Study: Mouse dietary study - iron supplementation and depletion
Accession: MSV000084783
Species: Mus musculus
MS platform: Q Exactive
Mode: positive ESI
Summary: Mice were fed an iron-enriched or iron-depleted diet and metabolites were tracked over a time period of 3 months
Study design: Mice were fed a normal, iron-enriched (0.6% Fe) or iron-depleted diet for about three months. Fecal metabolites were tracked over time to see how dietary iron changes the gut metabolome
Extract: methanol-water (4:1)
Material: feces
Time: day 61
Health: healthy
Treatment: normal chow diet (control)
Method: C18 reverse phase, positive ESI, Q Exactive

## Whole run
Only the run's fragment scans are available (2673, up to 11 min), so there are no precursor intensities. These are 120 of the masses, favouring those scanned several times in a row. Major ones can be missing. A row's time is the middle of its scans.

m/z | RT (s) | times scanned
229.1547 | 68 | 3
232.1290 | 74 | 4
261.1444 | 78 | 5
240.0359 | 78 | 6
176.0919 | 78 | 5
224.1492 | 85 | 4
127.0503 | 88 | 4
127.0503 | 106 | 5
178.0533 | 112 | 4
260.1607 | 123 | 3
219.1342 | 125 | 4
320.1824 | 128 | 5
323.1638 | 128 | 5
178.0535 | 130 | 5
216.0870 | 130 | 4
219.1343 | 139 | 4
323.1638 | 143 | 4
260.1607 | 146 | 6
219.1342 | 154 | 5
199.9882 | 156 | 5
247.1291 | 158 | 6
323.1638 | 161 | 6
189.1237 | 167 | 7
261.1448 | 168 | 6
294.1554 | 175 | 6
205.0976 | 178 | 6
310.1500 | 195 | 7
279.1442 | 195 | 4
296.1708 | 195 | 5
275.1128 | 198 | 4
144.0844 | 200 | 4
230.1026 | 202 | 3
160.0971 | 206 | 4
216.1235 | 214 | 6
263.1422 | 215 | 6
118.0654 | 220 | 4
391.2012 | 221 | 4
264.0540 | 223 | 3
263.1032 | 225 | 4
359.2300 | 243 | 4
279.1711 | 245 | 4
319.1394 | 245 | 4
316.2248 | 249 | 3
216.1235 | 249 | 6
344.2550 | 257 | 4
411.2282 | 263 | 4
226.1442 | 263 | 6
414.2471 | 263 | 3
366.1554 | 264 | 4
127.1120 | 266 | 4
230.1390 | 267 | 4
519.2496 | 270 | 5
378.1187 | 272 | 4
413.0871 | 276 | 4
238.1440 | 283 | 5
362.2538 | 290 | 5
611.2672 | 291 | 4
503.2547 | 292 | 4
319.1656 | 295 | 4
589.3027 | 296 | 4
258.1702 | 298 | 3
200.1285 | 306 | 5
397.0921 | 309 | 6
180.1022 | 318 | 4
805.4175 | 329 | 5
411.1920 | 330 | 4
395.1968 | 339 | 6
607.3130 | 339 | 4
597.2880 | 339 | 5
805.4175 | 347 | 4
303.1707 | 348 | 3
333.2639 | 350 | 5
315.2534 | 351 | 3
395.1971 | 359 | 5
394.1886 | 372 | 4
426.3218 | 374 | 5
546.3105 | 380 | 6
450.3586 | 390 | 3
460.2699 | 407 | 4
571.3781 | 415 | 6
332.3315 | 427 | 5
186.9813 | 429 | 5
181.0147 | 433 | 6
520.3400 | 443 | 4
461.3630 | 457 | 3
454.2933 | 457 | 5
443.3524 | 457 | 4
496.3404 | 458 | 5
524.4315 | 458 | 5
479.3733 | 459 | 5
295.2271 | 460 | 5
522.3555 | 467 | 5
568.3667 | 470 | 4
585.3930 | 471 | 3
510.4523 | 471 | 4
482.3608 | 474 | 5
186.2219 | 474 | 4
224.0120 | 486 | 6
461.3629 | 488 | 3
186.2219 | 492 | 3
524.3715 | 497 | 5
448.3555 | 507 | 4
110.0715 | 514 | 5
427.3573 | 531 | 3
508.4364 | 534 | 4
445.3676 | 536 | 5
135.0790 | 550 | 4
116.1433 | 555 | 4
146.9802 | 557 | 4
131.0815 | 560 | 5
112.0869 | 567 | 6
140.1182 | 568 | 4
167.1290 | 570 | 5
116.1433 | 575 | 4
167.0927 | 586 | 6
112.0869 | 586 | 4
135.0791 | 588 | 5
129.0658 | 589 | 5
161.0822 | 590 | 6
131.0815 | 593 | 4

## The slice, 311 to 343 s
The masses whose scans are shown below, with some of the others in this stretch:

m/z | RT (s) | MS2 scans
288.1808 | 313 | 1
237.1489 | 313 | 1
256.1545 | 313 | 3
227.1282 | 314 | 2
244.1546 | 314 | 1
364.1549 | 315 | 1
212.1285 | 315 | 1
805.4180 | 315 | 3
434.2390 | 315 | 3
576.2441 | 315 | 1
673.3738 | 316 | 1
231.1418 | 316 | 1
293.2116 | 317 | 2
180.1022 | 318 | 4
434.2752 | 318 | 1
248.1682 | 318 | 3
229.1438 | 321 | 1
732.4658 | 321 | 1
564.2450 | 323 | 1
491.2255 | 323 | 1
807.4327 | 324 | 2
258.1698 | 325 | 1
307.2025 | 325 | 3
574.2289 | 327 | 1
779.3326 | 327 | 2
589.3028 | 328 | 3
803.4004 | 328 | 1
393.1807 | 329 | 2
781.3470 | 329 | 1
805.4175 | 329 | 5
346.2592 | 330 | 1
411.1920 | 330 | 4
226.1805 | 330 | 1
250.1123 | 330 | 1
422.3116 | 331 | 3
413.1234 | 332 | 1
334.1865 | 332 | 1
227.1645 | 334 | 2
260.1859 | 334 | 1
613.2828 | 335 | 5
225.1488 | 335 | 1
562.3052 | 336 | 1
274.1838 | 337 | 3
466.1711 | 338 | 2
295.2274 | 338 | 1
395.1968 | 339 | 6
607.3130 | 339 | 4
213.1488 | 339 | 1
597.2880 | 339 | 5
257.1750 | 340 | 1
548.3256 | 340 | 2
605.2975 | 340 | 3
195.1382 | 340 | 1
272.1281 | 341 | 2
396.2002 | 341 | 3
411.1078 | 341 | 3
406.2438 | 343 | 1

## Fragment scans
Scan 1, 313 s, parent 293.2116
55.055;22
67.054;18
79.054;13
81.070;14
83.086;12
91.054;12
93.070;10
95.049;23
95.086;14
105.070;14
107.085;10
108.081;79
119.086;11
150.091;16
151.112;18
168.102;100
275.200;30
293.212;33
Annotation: Ion formula C18H29O3+; adduct and structure open. (p = 1.00).
Fragment ions: 293.212 C18H29O3+ (precursor) | 275.200 C18H27O2+ (H2O lost) | 151.112 C10H15O+ (C8H14O2 lost) | 119.086 C9H11+ (C9H18O3 lost) | 107.085 C8H11+ (C10H18O3 lost) | 105.070 C8H9+ (C10H20O3 lost) | 95.086 C7H11+ (C11H18O3 lost) | 95.049 C6H7O+ (C12H22O2 lost) | 93.070 C7H9+ | 91.054 C7H7+ | 83.086 C6H11+ | 81.070 C6H9+ | 79.054 C6H7+ | 67.054 C5H7+ | 55.055 C4H7+

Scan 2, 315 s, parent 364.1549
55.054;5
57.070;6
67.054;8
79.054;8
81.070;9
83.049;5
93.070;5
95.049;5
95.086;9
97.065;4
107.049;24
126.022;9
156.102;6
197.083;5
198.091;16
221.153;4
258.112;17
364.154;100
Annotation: Ranked ion formulas (unconfirmed): C22H22NO4+, score 0.90. Assuming C22H22NO4+: fragments: 258.112 C15H16NO3+, 198.091 C13H12NO+, 156.102 C8H14NO2+, 107.049 C7H7O+, 97.065 C6H9O+, 95.086 C7H11+, 95.049 C6H7O+, 93.070 C7H9+, 83.049 C5H7O+, 81.070 C6H9+, 79.054 C6H7+, 67.054 C5H7+, 57.070 C4H9+, 55.054 C4H7+.

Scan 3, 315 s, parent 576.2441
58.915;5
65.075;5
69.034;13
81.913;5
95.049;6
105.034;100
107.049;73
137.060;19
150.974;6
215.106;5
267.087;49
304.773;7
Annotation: Ion formula probably C29H38NO11+. (p = 0.69).
Fragment ions: 267.087 C13H15O6+ | 215.106 C14H15O2+ | 137.060 C8H9O2+ | 107.049 C7H7O+ | 105.034 C7H5O+ | 95.049 C6H7O+ | 69.034 C4H5O+

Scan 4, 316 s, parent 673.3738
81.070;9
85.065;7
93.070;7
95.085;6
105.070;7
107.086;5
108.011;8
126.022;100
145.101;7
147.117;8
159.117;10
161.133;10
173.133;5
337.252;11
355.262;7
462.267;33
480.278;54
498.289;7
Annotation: Ion formula probably C33H57N2O10S+. (p = 0.69). Likely class: Steroids and steroid derivatives.
Fragment ions: 498.289 C26H44NO6S+ (C7H13NO4 lost) | 480.278 C26H42NO5S+ (C7H15NO5 lost) | 462.267 C26H40NO4S+ | 355.262 C24H35O2+ | 173.133 C13H17+ | 161.133 C12H17+ | 159.117 C12H15+ | 147.117 C11H15+ | 145.101 C11H13+ | 126.022 C2H8NO3S+ | 108.011 C2H6NO2S+ | 107.086 C8H11+ | 105.070 C8H9+ | 95.085 C7H11+ | 93.070 C7H9+ | 85.065 C5H9O+ | 81.070 C6H9+

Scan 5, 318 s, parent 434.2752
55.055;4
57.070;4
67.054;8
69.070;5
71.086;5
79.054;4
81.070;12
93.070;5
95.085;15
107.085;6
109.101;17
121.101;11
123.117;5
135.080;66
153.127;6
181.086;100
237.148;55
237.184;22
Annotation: Ion formula probably C21H40NO8+. The call may need more than this one scan. (p = 0.71).
Fragment ions: 237.184 C15H25O2+ (C6H15NO6 lost) | 237.148 C14H21O3+ | 181.086 C10H13O3+ | 153.127 C10H17O+ | 135.080 C9H11O+ | 123.117 C9H15+ | 121.101 C9H13+ | 109.101 C8H13+ | 107.085 C8H11+ | 95.085 C7H11+ | 93.070 C7H9+ | 81.070 C6H9+ | 71.086 C5H11+ | 69.070 C5H9+ | 67.054 C5H7+ | 57.070 C4H9+

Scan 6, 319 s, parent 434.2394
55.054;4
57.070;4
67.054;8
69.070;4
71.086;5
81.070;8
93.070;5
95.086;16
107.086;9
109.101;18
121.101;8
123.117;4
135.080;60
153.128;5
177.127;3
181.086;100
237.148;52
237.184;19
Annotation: Ion formula probably C20H36NO9+. (p = 0.74).
Fragment ions: 237.184 C15H25O2+ (C5H11NO7 lost) | 237.148 C14H21O3+ (C6H15NO6 lost) | 181.086 C10H13O3+ | 153.128 C10H17O+ | 135.080 C9H11O+ | 121.101 C9H13+ | 109.101 C8H13+ | 107.086 C8H11+ | 95.086 C7H11+ | 93.070 C7H9+ | 81.070 C6H9+ | 71.086 C5H11+ | 69.070 C5H9+ | 67.054 C5H7+ | 55.054 C4H7+

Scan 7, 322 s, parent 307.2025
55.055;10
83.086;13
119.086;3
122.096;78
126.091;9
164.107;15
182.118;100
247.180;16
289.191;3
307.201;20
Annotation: Ion formula probably C17H27N2O3+. (p = 0.51).
Fragment ions: 307.201 C17H27N2O3+ (precursor) | 247.180 C15H23N2O+ (C2H4O2 lost) | 182.118 C10H16NO2+ (C7H11NO lost) | 164.107 C10H14NO+ (C7H13NO2 lost) | 126.091 C7H12NO+ (C10H15NO2 lost) | 122.096 C8H12N+ (C9H15NO3 lost) | 83.086 C6H11+ | 55.055 C4H7+

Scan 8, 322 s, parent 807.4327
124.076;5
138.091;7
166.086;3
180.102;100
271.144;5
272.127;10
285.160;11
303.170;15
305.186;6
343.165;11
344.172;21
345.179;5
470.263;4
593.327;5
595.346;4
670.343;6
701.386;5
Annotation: Fragments with one fitting formula: 138.091 C8H12NO+, 124.076 C7H10NO+.

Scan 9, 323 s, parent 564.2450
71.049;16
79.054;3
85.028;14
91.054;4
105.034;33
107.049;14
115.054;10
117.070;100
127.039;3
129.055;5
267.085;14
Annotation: [M+NH4]+ of C28H34O11; a weak lead is CC1OC(OCC2OC(OCC=Cc3ccccc3)C(O)C(O)C2OC(=O)c2ccccc2)C(O)C(O)C1O or something close to it. (p = 0.52).
Fragment ions: 267.085 C13H15O6+ | 129.055 C6H9O3+ | 117.070 C9H9+ | 115.054 C9H7+ | 107.049 C7H7O+ | 105.034 C7H5O+ | 91.054 C7H7+ | 85.028 C4H5O2+ | 71.049 C4H7O+
Ranked candidates for C28H34O11 [M+NH4]+: CC1OC(OCC2OC(OCC=Cc3ccccc3)C(O)C(O)C2OC(=O)c2ccccc2)C(O)C(O)C1O, p=0.24 | other, p=0.76

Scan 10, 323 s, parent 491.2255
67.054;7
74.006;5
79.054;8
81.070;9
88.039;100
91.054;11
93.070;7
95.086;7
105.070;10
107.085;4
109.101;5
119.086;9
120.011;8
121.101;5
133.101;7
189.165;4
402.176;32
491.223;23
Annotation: C22H39N2O6S2+; most likely C22H38N2O6S2 as [M+H]+. No structure assigned. (p = 0.74).
Fragment ions: 491.223 C22H39N2O6S2+ (precursor) | 402.176 C19H32NO4S2+ (C3H7NO2 lost) | 189.165 C14H21+ | 133.101 C10H13+ | 121.101 C9H13+ | 120.011 C3H6NO2S+ | 119.086 C9H11+ | 109.101 C8H13+ | 107.085 C8H11+ | 105.070 C8H9+ | 95.086 C7H11+ | 93.070 C7H9+ | 91.054 C7H7+ | 88.039 C3H6NO2+ | 81.070 C6H9+ | 79.054 C6H7+ | 74.006 C2H4NS+ | 67.054 C5H7+

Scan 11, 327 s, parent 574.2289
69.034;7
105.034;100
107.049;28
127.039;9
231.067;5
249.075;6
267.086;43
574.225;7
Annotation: C29H36NO11+; most likely C29H32O11 as [M+NH4]+. No structure assigned. (p = 0.88).
Fragment ions: 574.225 C29H36NO11+ (precursor) | 267.086 C13H15O6+ | 249.075 C13H13O5+ | 127.039 C6H7O3+ | 107.049 C7H7O+ | 105.034 C7H5O+ | 69.034 C4H5O+

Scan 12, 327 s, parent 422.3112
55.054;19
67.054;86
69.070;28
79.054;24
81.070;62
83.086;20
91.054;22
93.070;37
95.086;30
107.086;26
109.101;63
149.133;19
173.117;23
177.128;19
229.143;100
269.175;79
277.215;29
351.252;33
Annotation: Likely the lipid MG 18:1;O3 (C21H40O7, [M+NH4]+). (p = 0.72).
Fragment ions: 351.252 C21H35O4+ | 277.215 C18H29O2+ | 229.143 C12H21O4+ | 177.128 C12H17O+ | 173.117 C9H17O3+ | 149.133 C11H17+ | 109.101 C8H13+ | 107.086 C8H11+ | 95.086 C7H11+ | 93.070 C7H9+ | 91.054 C7H7+ | 83.086 C6H11+ | 81.070 C6H9+ | 79.054 C6H7+ | 69.070 C5H9+ | 67.054 C5H7+ | 55.054 C4H7+

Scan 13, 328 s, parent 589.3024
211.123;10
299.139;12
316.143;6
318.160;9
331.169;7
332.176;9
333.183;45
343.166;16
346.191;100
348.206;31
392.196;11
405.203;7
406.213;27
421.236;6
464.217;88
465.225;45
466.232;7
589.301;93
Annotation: C33H41N4O6+; most likely C33H40N4O6 as [M+H]+. No structure assigned. (p = 0.85). Likely class: Tetrapyrroles and derivatives.
Fragment ions: 589.301 C33H41N4O6+ (precursor) | 466.232 C26H32N3O5+ (C7H9NO lost) | 464.217 C26H30N3O5+ (C7H11NO lost) | 406.213 C24H28N3O3+ (C9H13NO3 lost) | 405.203 C21H29N2O6+ (C12H12N2 lost) | 392.196 C23H26N3O3+ (C10H15NO3 lost) | 348.206 C22H26N3O+ | 346.191 C22H24N3O+ | 343.166 C19H23N2O4+ | 333.183 C21H23N3O+• | 332.176 C21H22N3O+ | 331.169 C23H23O2+ | 318.160 C20H20N3O+ | 316.143 C20H18N3O+ | 299.139 C17H19N2O3+ | 211.123 C14H15N2+
Ranked candidates for C33H40N4O6 [M+H]+: CC=C1C(=CC2=NC(=Cc3[nH]c(CC4NC(=O)C(CC)=C4C)c(C)c3CCC(=O)O)C(CCC(=O)O)=C2C)NC(=O)C1C (in silico), p=0.10 | other, p=0.90

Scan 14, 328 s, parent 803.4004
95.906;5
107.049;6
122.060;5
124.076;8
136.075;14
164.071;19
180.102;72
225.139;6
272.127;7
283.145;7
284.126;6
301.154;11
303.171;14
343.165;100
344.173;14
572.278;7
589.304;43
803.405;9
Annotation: Fragments with one fitting formula: 136.075 C8H10NO+, 124.076 C7H10NO+, 122.060 C7H8NO+, 107.049 C7H7O+.

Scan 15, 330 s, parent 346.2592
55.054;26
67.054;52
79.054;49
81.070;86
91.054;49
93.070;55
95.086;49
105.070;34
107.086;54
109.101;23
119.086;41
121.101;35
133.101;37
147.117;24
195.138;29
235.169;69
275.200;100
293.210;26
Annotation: A weak lead: FA 18:2;O3, C18H32O5, [M+NH4]+. (p = 0.52).
Fragment ions: 293.210 C18H29O3+ (2 H2O + NH3 lost) | 275.200 C18H27O2+ | 235.169 C15H23O2+ | 147.117 C11H15+ | 133.101 C10H13+ | 121.101 C9H13+ | 119.086 C9H11+ | 109.101 C8H13+ | 107.086 C8H11+ | 105.070 C8H9+ | 95.086 C7H11+ | 93.070 C7H9+ | 91.054 C7H7+ | 81.070 C6H9+ | 79.054 C6H7+ | 67.054 C5H7+ | 55.054 C4H7+

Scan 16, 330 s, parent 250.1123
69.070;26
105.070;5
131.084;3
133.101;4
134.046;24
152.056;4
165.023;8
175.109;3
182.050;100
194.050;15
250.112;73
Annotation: Tentatively N-(3-methylbut-2-enyl)-2-methylsulfanyl-7H-purin-6-amine, CSc1nc(NCC=C(C)C)c2[nH]cnc2n1 (C11H15N5S, [M+H]+). (p = 0.51).
Fragment ions: 250.112 C11H16N5S+ (precursor) | 194.050 C7H8N5S+ (C4H8 lost) | 182.050 C6H8N5S+ (C5H8 lost) | 165.023 C6H5N4S+ (C5H11N lost) | 134.046 C5H4N5+ (C6H12S lost) | 105.070 C8H9+ (C3H7N5S lost) | 69.070 C5H9+ (C6H7N5S lost)
Ranked candidates for C11H15N5S [M+H]+: N-(3-methylbut-2-enyl)-2-methylsulfanyl-7H-purin-6-amine, CSc1nc(NCC=C(C)C)c2[nH]cnc2n1, p=0.51 | other, p=0.49

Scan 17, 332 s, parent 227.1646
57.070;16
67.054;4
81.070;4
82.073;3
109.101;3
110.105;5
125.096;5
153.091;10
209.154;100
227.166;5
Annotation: Ion formula C13H23O3+; adduct and structure open. (p = 1.00).
Fragment ions: 227.166 C13H23O3+ (precursor) | 209.154 C13H21O2+ (H2O lost) | 153.091 C9H13O2+ (C4H10O lost) | 125.096 C8H13O+ (C5H10O2 lost) | 67.054 C5H7+ (C8H16O3 lost) | 57.070 C4H9+ (C9H14O3 lost)

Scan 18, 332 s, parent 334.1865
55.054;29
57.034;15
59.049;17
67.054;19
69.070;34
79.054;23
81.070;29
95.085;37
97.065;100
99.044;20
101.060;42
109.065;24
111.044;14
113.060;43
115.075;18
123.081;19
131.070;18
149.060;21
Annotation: C15H28NO7+; most likely C15H24O7 as [M+NH4]+. No structure assigned. (p = 0.90).
Fragment ions: 149.060 C9H9O2+ | 131.070 C6H11O3+ | 123.081 C8H11O+ | 115.075 C6H11O2+ | 113.060 C6H9O2+ | 111.044 C6H7O2+ | 109.065 C7H9O+ | 101.060 C5H9O2+ | 99.044 C5H7O2+ | 97.065 C6H9O+ | 95.085 C7H11+ | 81.070 C6H9+ | 79.054 C6H7+ | 69.070 C5H9+ | 67.054 C5H7+ | 59.049 C3H7O+ | 57.034 C3H5O+ | 55.054 C4H7+
Ranked candidates for C15H24O7 [M+NH4]+: CC1(C)OCC(C2OC(C)(C)OC2C2OC(C)(C)OC2=O)O1, p=0.11 | other, p=0.89

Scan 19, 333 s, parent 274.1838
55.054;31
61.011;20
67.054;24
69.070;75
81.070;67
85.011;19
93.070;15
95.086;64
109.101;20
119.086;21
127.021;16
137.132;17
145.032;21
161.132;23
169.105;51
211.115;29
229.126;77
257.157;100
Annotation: Ion formula C14H28NO2S+; adduct and structure open. (p = 0.93).
Fragment ions: 257.157 C14H25O2S+ (NH3 lost) | 229.126 C12H21O2S+ (C2H7N lost) | 211.115 C12H19OS+ | 169.105 C10H17S+ (C4H11NO2 lost) | 161.132 C12H17+ | 145.032 C6H9O2S+ (C8H19N lost) | 137.132 C10H17+ (C4H11NO2S lost) | 127.021 C6H7OS+ | 119.086 C9H11+ | 109.101 C8H13+ (C6H15NO2S lost) | 95.086 C7H11+ (C7H17NO2S lost) | 93.070 C7H9+ | 85.011 C4H5S+ (C10H23NO2 lost) | 81.070 C6H9+ (C8H19NO2S lost) | 69.070 C5H9+ | 67.054 C5H7+ | 61.011 C2H5S+ | 55.054 C4H7+

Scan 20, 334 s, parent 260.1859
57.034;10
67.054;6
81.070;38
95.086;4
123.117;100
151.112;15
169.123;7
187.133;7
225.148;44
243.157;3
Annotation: Ion formula C13H26NO4+; adduct and structure open. (p = 1.00).
Fragment ions: 225.148 C13H21O3+ (H2O + NH3 lost) | 187.133 C10H19O3+ (C3H7NO lost) | 169.123 C10H17O2+ (C3H9NO2 lost) | 151.112 C10H15O+ | 123.117 C9H15+ (C4H11NO4 lost) | 95.086 C7H11+ (C6H15NO4 lost) | 81.070 C6H9+ (C7H17NO4 lost) | 67.054 C5H7+ (C8H19NO4 lost) | 57.034 C3H5O+

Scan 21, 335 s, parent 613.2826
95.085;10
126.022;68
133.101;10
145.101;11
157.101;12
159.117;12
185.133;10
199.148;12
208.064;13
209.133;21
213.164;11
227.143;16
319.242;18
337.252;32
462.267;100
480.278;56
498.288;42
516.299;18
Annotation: Ion formula C26H49N2O10S2+; adduct and structure open. (p = 0.97).
Fragment ions: 516.299 C26H46NO7S+ (H3NO3S lost) | 227.143 C16H19O+ | 213.164 C16H21+ | 208.064 C7H14NO4S+ | 199.148 C15H19+ | 185.133 C14H17+ | 159.117 C12H15+ | 157.101 C12H13+ | 145.101 C11H13+ | 133.101 C10H13+ | 126.022 C2H8NO3S+ | 95.085 C7H11+

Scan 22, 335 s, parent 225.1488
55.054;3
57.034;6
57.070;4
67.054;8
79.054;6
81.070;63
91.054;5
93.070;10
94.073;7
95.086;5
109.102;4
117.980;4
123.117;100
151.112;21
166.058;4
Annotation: Ion formula C13H21O3+; adduct and structure open. (p = 0.99).
Fragment ions: 151.112 C10H15O+ (C3H6O2 lost) | 123.117 C9H15+ (C4H6O3 lost) | 95.086 C7H11+ (C6H10O3 lost) | 93.070 C7H9+ (C6H12O3 lost) | 91.054 C7H7+ (C6H14O3 lost) | 81.070 C6H9+ (C7H12O3 lost) | 79.054 C6H7+ (C7H14O3 lost) | 67.054 C5H7+ (C8H14O3 lost) | 57.034 C3H5O+ (C10H16O2 lost)

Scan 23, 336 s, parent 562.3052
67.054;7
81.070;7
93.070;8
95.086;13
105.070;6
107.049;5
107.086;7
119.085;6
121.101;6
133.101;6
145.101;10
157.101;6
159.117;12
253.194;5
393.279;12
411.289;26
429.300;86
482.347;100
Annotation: Ion formula probably C27H48NO9S+. (p = 0.76).
Fragment ions: 482.347 C27H48NO6+ (SO3 lost) | 159.117 C12H15+ | 157.101 C12H13+ | 145.101 C11H13+ | 133.101 C10H13+ | 121.101 C9H13+ | 119.085 C9H11+ | 107.086 C8H11+ | 107.049 C7H7O+ | 105.070 C8H9+ | 95.086 C7H11+ | 93.070 C7H9+ | 81.070 C6H9+ | 67.054 C5H7+

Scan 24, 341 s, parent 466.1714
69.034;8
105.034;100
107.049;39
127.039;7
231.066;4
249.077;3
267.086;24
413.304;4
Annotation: C22H28NO10+; most likely C22H24O10 as [M+NH4]+. No structure assigned. (p = 0.93).
Fragment ions: 267.086 C13H15O6+ (C9H13NO4 lost) | 127.039 C6H7O3+ | 107.049 C7H7O+ | 105.034 C7H5O+ | 69.034 C4H5O+

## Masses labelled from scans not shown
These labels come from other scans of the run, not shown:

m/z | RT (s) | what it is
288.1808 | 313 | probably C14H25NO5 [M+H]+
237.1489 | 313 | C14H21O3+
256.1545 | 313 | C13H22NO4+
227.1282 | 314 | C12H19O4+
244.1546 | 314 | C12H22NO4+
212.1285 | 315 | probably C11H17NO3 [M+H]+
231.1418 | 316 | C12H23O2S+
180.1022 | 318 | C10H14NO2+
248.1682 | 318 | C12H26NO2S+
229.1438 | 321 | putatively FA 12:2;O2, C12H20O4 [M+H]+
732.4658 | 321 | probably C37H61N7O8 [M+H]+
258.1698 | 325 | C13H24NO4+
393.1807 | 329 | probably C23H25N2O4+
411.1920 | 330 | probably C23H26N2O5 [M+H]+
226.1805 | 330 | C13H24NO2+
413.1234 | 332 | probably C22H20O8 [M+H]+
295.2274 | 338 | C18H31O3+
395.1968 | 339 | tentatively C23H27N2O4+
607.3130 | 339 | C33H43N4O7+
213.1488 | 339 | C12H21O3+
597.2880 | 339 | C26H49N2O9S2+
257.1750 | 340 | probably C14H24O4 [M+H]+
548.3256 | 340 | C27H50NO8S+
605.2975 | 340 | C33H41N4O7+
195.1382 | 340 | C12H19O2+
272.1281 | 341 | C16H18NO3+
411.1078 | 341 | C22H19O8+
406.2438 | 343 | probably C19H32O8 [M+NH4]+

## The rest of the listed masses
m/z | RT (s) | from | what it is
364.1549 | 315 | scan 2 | unlabelled
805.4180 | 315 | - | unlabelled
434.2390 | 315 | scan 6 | tentatively C20H36NO9+
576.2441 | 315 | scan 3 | tentatively C29H38NO11+
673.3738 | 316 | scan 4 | tentatively C33H57N2O10S+
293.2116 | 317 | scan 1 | C18H29O3+
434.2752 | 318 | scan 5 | tentatively C21H40NO8+
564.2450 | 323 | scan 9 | tentatively CC1OC(OCC2OC(OCC=Cc3ccccc3)C(O)C(O)C2OC(=O)c2ccccc2)C(O)C(O)C1O or an isomer, C28H34O11 [M+NH4]+
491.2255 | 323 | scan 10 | probably C22H38N2O6S2 [M+H]+
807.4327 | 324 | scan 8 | unlabelled
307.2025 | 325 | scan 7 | tentatively C17H27N2O3+
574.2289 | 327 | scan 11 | probably C29H32O11 [M+NH4]+
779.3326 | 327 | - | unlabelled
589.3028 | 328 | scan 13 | probably C33H40N4O6 [M+H]+
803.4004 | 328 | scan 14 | unlabelled
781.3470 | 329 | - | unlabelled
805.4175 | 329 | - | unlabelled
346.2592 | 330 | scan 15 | tentatively FA 18:2;O3, C18H32O5 [M+NH4]+
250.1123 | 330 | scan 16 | tentatively N-(3-methylbut-2-enyl)-2-methylsulfanyl-7H-purin-6-amine, C11H15N5S [M+H]+
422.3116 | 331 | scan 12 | likely MG 18:1;O3, C21H40O7 [M+NH4]+
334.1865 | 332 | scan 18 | probably C15H24O7 [M+NH4]+
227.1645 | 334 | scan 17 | C13H23O3+
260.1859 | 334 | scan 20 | C13H26NO4+
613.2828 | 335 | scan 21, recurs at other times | C26H49N2O10S2+ (perhaps background, or a peak's tail)
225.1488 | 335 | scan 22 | C13H21O3+
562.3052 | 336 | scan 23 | tentatively C27H48NO9S+
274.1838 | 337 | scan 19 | C14H28NO2S+
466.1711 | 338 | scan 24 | probably C22H24O10 [M+NH4]+
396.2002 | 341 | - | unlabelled